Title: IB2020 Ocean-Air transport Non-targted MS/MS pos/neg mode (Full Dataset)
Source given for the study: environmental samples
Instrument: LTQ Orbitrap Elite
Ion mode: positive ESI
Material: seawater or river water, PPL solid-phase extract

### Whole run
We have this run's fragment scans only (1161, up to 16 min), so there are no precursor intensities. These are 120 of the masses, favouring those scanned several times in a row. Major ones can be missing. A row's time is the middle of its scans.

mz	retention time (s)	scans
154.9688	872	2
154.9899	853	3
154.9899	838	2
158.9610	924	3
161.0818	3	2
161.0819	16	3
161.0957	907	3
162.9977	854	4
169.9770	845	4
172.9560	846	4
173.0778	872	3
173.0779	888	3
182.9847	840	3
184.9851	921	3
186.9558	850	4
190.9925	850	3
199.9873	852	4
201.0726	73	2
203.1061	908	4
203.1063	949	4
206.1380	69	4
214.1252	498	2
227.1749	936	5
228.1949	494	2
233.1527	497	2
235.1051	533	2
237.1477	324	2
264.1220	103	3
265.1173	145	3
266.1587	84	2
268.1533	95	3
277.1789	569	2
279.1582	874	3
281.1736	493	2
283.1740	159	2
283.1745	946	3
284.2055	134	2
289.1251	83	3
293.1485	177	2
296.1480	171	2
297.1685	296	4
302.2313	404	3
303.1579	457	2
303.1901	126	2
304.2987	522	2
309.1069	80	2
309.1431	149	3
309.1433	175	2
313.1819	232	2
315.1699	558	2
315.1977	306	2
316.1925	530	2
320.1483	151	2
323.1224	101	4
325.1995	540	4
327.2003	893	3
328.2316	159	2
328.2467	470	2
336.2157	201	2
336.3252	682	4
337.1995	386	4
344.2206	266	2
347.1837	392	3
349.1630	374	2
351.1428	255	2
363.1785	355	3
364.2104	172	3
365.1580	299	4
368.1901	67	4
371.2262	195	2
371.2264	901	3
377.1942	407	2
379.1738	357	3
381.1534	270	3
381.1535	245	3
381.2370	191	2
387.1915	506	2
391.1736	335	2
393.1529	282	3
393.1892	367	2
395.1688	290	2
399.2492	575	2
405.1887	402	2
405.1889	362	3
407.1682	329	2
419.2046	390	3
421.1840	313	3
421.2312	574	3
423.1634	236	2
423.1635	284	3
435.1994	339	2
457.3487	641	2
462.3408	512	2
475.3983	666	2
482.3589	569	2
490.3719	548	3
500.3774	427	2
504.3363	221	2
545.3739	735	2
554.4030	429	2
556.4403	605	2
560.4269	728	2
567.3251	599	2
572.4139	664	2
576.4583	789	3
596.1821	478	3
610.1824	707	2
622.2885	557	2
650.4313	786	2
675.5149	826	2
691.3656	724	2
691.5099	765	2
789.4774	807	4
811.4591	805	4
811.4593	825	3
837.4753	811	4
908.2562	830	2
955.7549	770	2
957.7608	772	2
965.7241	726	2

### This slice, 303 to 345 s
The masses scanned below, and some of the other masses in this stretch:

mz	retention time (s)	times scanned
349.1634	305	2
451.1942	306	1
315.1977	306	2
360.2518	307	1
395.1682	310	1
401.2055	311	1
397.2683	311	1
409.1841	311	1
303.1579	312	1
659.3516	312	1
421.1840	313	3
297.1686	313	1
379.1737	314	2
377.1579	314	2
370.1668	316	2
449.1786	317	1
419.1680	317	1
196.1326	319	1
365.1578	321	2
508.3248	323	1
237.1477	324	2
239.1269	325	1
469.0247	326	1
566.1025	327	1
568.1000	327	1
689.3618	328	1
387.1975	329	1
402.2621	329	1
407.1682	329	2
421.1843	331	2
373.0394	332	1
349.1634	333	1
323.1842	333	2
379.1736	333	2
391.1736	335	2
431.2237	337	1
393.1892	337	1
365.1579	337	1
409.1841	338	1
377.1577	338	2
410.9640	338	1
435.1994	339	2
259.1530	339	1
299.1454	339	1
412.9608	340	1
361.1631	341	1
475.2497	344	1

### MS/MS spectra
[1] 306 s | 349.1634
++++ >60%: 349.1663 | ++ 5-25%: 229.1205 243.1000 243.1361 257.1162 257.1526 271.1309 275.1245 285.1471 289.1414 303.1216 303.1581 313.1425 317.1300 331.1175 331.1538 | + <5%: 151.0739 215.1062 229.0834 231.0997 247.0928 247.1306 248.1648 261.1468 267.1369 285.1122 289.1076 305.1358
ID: Neutral losses: 2 H2O to 313.1425, CH2O2 to 303.1581, C2H6O to 303.1216, CH2O2 + H2O to 285.1471.

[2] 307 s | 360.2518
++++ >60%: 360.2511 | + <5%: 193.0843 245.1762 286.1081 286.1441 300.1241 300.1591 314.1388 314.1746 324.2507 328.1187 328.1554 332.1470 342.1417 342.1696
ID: Tentative composition C22H34NO3+.

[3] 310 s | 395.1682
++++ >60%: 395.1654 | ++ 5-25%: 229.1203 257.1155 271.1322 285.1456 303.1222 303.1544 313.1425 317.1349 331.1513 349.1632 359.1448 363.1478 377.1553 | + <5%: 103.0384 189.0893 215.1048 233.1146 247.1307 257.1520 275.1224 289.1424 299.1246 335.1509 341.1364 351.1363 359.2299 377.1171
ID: Ion C20H27O8+, likely [M+H]+ of C20H26O8; structure open.

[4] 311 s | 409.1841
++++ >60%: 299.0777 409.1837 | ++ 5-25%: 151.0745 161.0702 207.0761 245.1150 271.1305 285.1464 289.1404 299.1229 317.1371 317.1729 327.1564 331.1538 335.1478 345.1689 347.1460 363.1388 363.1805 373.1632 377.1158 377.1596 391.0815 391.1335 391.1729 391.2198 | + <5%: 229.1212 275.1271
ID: Tentative composition C21H29O8+.

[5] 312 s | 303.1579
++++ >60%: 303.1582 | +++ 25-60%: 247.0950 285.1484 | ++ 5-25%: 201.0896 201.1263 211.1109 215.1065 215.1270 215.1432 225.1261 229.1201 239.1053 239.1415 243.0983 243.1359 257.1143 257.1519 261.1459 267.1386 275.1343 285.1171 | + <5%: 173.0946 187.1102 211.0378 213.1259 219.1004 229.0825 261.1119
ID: Composition C18H23O4+; not identified further. (p = 0.99).
Peaks:
  173.0946: C12H13O+
  187.1102: C13H15O+
  201.0896: C13H13O2+
  201.1263: C14H17O+
  211.1109: C15H15O+ loss of C3H8O3
  213.1259: C15H17O+ loss of C3H6O3
  215.1270: C11H19O4+ loss of C7H4
  219.1004: C13H15O3+ loss of C5H8O
  225.1261: C16H17O+ loss of C2H6O3
  229.1201: C15H17O2+ loss of C3H6O2
  239.1053: C16H15O2+
  239.1415: C17H19O+ loss of CH2O2 + H2O
  243.1359: C16H19O2+ loss of C2H4O2
  247.0950: C14H15O4+ loss of C4H8
  257.1519: C17H21O2+ loss of CH2O2
  303.1582: precursor

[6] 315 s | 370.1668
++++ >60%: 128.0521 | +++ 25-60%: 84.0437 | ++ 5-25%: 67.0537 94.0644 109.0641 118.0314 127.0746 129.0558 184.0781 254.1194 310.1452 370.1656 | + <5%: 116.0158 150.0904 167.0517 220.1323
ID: Ion C18H28NO5S+, likely [M+H]+ of C18H27NO5S; structure open. (p = 0.84).
Peaks:
  67.0537: C5H7+
  84.0437: C4H6NO+
  94.0644: C6H8N+
  109.0641: C7H9O+
  116.0158: C4H6NOS+
  118.0314: C4H8NOS+
  127.0746: C7H11O2+
  128.0521: C6H10NS+
  167.0517: C9H11OS+
  184.0781: C9H14NOS+
  220.1323: C13H18NO2+
  254.1194: C13H20NO2S+
  310.1452: C16H24NO3S+ loss of C2H4O2
  370.1656: precursor

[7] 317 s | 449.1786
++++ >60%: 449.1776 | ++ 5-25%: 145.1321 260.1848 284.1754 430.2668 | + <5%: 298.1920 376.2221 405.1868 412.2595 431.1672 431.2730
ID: Tentative composition C23H29O9+. A better scan would help confirm this.

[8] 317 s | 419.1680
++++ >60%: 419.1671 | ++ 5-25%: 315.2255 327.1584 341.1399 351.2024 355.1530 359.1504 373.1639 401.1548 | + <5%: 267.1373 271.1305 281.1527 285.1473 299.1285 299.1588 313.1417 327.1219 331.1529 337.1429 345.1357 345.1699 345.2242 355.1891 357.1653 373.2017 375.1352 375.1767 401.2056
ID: Composition C22H27O8+; not identified further. A better scan would help confirm this.

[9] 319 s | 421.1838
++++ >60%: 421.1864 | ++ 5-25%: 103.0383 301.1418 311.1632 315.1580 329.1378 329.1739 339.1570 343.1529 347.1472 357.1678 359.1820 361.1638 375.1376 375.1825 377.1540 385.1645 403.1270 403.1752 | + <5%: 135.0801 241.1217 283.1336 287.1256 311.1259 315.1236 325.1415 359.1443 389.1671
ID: Neutral losses: CH2O2 + H2O to 357.1678, C6H12O6 to 241.1217. By mass alone: 135.0801 C9H11O+, 103.0383 C4H7O3+.

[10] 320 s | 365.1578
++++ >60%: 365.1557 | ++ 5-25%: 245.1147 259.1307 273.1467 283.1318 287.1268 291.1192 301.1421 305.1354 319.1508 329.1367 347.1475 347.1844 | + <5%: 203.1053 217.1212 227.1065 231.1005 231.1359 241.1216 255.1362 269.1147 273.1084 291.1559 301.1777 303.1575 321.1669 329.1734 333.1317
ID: Ion C19H25O7+, likely [M+H]+ of C19H24O7; structure open. (p = 0.95).
Peaks:
  203.1053: C13H15O2+
  217.1212: C14H17O2+
  231.1005: C14H15O3+
  231.1359: C15H19O2+
  241.1216: C16H17O2+
  255.1362: C17H19O2+
  259.1307: C16H19O3+
  269.1147: C17H17O3+
  273.1467: C17H21O3+ loss of C2H4O4
  283.1318: C18H19O3+
  287.1268: C17H19O4+ loss of C2H6O3
  301.1421: C18H21O4+ loss of CH2O2 + H2O
  303.1575: C18H23O4+ loss of CH2O3
  305.1354: C17H21O5+ loss of C2H4O2
  321.1669: C18H25O5+ loss of CO2
  329.1367: C19H21O5+ loss of 2 H2O
  333.1317: C18H21O6+ loss of CH4O
  347.1475: C19H23O6+ loss of H2O
  365.1557: precursor

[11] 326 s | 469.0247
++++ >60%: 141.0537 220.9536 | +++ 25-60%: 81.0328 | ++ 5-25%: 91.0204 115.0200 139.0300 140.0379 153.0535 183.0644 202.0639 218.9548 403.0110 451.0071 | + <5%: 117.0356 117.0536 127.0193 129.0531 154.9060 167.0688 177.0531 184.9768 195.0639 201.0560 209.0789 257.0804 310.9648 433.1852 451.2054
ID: By mass alone: 153.0535 C8H9O3+, 141.0537 C7H9O3+, 81.0328 C5H5O+.

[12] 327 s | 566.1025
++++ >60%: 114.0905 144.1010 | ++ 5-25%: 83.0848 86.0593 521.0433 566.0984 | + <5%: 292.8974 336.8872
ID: By mass alone: 144.1010 C7H14NO2+, 114.0905 C6H12NO+, 86.0593 C4H8NO+, 83.0848 C6H11+.

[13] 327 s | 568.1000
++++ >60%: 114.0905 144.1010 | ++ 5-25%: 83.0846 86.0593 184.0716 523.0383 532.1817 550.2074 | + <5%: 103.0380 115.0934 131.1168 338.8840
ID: By mass alone: 144.1010 C7H14NO2+, 114.0905 C6H12NO+, 86.0593 C4H8NO+, 83.0846 C6H11+.

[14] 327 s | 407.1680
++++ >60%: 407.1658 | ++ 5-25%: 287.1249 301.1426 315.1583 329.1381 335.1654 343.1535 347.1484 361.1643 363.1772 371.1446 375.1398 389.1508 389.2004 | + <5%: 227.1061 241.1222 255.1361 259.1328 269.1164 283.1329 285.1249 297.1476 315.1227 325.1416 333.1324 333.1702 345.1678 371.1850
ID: Composition C21H27O8+; not identified further. A better scan would help confirm this.

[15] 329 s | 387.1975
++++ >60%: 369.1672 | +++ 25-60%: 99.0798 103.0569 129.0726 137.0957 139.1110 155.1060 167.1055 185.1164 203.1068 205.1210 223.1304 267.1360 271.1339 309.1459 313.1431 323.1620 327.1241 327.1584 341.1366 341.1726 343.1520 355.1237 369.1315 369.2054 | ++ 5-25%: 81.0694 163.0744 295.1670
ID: Tentative composition C17H32NaO8+. Another ion of the same compound would help confirm this.

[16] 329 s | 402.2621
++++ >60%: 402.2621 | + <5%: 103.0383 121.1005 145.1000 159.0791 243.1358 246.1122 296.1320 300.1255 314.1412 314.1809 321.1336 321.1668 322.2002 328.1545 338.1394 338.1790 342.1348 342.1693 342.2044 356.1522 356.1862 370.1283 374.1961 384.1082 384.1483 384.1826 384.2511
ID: Tentative composition C24H36NO4+.

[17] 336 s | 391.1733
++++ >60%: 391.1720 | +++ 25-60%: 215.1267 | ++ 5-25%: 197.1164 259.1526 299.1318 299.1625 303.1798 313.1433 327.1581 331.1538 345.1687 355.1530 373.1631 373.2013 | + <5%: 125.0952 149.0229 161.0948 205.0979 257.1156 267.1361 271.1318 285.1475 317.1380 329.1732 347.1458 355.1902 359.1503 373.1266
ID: Composition C21H27O7+; not identified further. (p = 0.99).
Peaks:
  125.0952: C8H13O+
  149.0229: C8H5O3+
  161.0948: C11H13O+
  197.1164: C11H17O3+
  215.1267: C11H19O4+
  257.1156: C16H17O3+
  259.1526: C13H23O5+
  267.1361: C18H19O2+
  271.1318: C17H19O3+
  285.1475: C18H21O3+
  299.1625: C19H23O3+ loss of C2H4O4
  327.1581: C20H23O4+ loss of CH2O2 + H2O
  329.1732: C20H25O4+ loss of CH2O3
  345.1687: C20H25O5+ loss of CH2O2
  347.1458: C19H23O6+ loss of C2H4O
  355.1530: C21H23O5+ loss of 2 H2O
  373.1631: C21H25O6+ loss of H2O
  391.1720: precursor

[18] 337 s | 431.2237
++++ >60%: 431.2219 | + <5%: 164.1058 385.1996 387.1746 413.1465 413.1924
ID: Tentative composition C19H36NaO9+. Another ion of the same compound would help confirm this.

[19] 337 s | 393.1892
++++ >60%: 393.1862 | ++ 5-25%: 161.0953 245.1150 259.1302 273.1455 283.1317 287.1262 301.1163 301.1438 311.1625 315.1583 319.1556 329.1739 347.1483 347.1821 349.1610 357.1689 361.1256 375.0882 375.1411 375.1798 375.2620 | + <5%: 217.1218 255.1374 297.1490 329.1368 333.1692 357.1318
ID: Ion C21H29O7+, likely [M+H]+ of C21H28O7; structure open.

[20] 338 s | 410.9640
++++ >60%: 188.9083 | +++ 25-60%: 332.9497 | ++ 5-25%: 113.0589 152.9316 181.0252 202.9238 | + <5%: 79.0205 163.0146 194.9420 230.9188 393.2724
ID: Likely inorganic or metal-containing ion. (p = 0.80)

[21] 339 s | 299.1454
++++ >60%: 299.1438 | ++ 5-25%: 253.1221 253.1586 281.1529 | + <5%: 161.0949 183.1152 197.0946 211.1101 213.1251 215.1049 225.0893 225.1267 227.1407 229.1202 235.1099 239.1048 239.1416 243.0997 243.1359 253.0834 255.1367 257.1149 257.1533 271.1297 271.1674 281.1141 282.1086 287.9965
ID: Unassigned.

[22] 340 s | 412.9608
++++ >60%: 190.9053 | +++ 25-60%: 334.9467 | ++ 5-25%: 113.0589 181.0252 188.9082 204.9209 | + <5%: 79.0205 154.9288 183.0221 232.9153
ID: Likely inorganic or metal-containing ion. (p = 0.80)

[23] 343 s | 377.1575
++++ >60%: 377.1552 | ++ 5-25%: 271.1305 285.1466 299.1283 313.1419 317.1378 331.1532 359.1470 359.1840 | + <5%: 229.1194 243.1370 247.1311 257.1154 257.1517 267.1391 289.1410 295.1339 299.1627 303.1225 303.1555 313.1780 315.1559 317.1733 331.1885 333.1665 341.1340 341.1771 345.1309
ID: Composition C20H25O7+; not identified further. (p = 0.99).
Peaks:
  243.1370: C16H19O2+
  247.1311: C15H19O3+
  257.1154: C16H17O3+
  257.1517: C17H21O2+
  271.1305: C17H19O3+
  285.1466: C18H21O3+ loss of C2H4O4
  289.1410: C17H21O4+ loss of C3H4O3
  299.1627: C19H23O3+ loss of CH2O4
  313.1419: C19H21O4+ loss of CH2O2 + H2O
  331.1532: C19H23O5+ loss of CH2O2
  333.1665: C19H25O5+ loss of CO2
  345.1309: C19H21O6+ loss of CH4O
  359.1470: C20H23O6+ loss of H2O
  377.1552: precursor

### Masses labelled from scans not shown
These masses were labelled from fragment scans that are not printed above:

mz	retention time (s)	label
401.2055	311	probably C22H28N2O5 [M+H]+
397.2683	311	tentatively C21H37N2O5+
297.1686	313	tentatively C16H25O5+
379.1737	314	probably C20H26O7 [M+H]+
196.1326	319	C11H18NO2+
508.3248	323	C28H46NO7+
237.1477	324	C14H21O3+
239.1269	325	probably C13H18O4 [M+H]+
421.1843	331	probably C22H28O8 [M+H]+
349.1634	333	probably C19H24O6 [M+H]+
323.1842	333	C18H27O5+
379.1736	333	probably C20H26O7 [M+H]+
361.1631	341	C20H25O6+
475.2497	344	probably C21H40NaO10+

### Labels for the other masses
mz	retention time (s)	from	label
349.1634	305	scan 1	not assigned
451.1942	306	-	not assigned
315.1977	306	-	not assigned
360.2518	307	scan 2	tentatively C22H34NO3+
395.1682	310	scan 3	probably C20H26O8 [M+H]+
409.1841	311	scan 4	tentatively C21H29O8+
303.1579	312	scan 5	C18H23O4+
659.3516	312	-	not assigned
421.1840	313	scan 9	not assigned
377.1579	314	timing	probably [M+H-H2O]+ of the molecule that gives 395.1682 (C20H26O8)
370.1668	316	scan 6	probably C18H27NO5S [M+H]+
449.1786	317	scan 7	tentatively C23H29O9+
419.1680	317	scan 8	probably C22H27O8+
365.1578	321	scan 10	probably C19H24O7 [M+H]+
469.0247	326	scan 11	not assigned
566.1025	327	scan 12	not assigned
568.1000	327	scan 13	not assigned
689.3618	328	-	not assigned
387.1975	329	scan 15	tentatively C17H32NaO8+
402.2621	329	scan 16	tentatively C24H36NO4+
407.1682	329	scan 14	probably C21H27O8+
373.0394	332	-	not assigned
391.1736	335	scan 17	C21H27O7+
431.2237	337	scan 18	tentatively C19H36NaO9+
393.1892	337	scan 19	probably C21H28O7 [M+H]+
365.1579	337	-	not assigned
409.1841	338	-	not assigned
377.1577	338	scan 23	C20H25O7+
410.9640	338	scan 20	probably an inorganic or metal-containing ion
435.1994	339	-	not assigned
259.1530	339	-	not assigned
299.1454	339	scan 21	not assigned
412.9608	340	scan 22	probably an inorganic or metal-containing ion

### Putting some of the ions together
- At 310 s, 2 masses probably come from one molecule, C20H26O8: 395.1682 [M+H]+ and 377.1579 [M+H-H2O]+.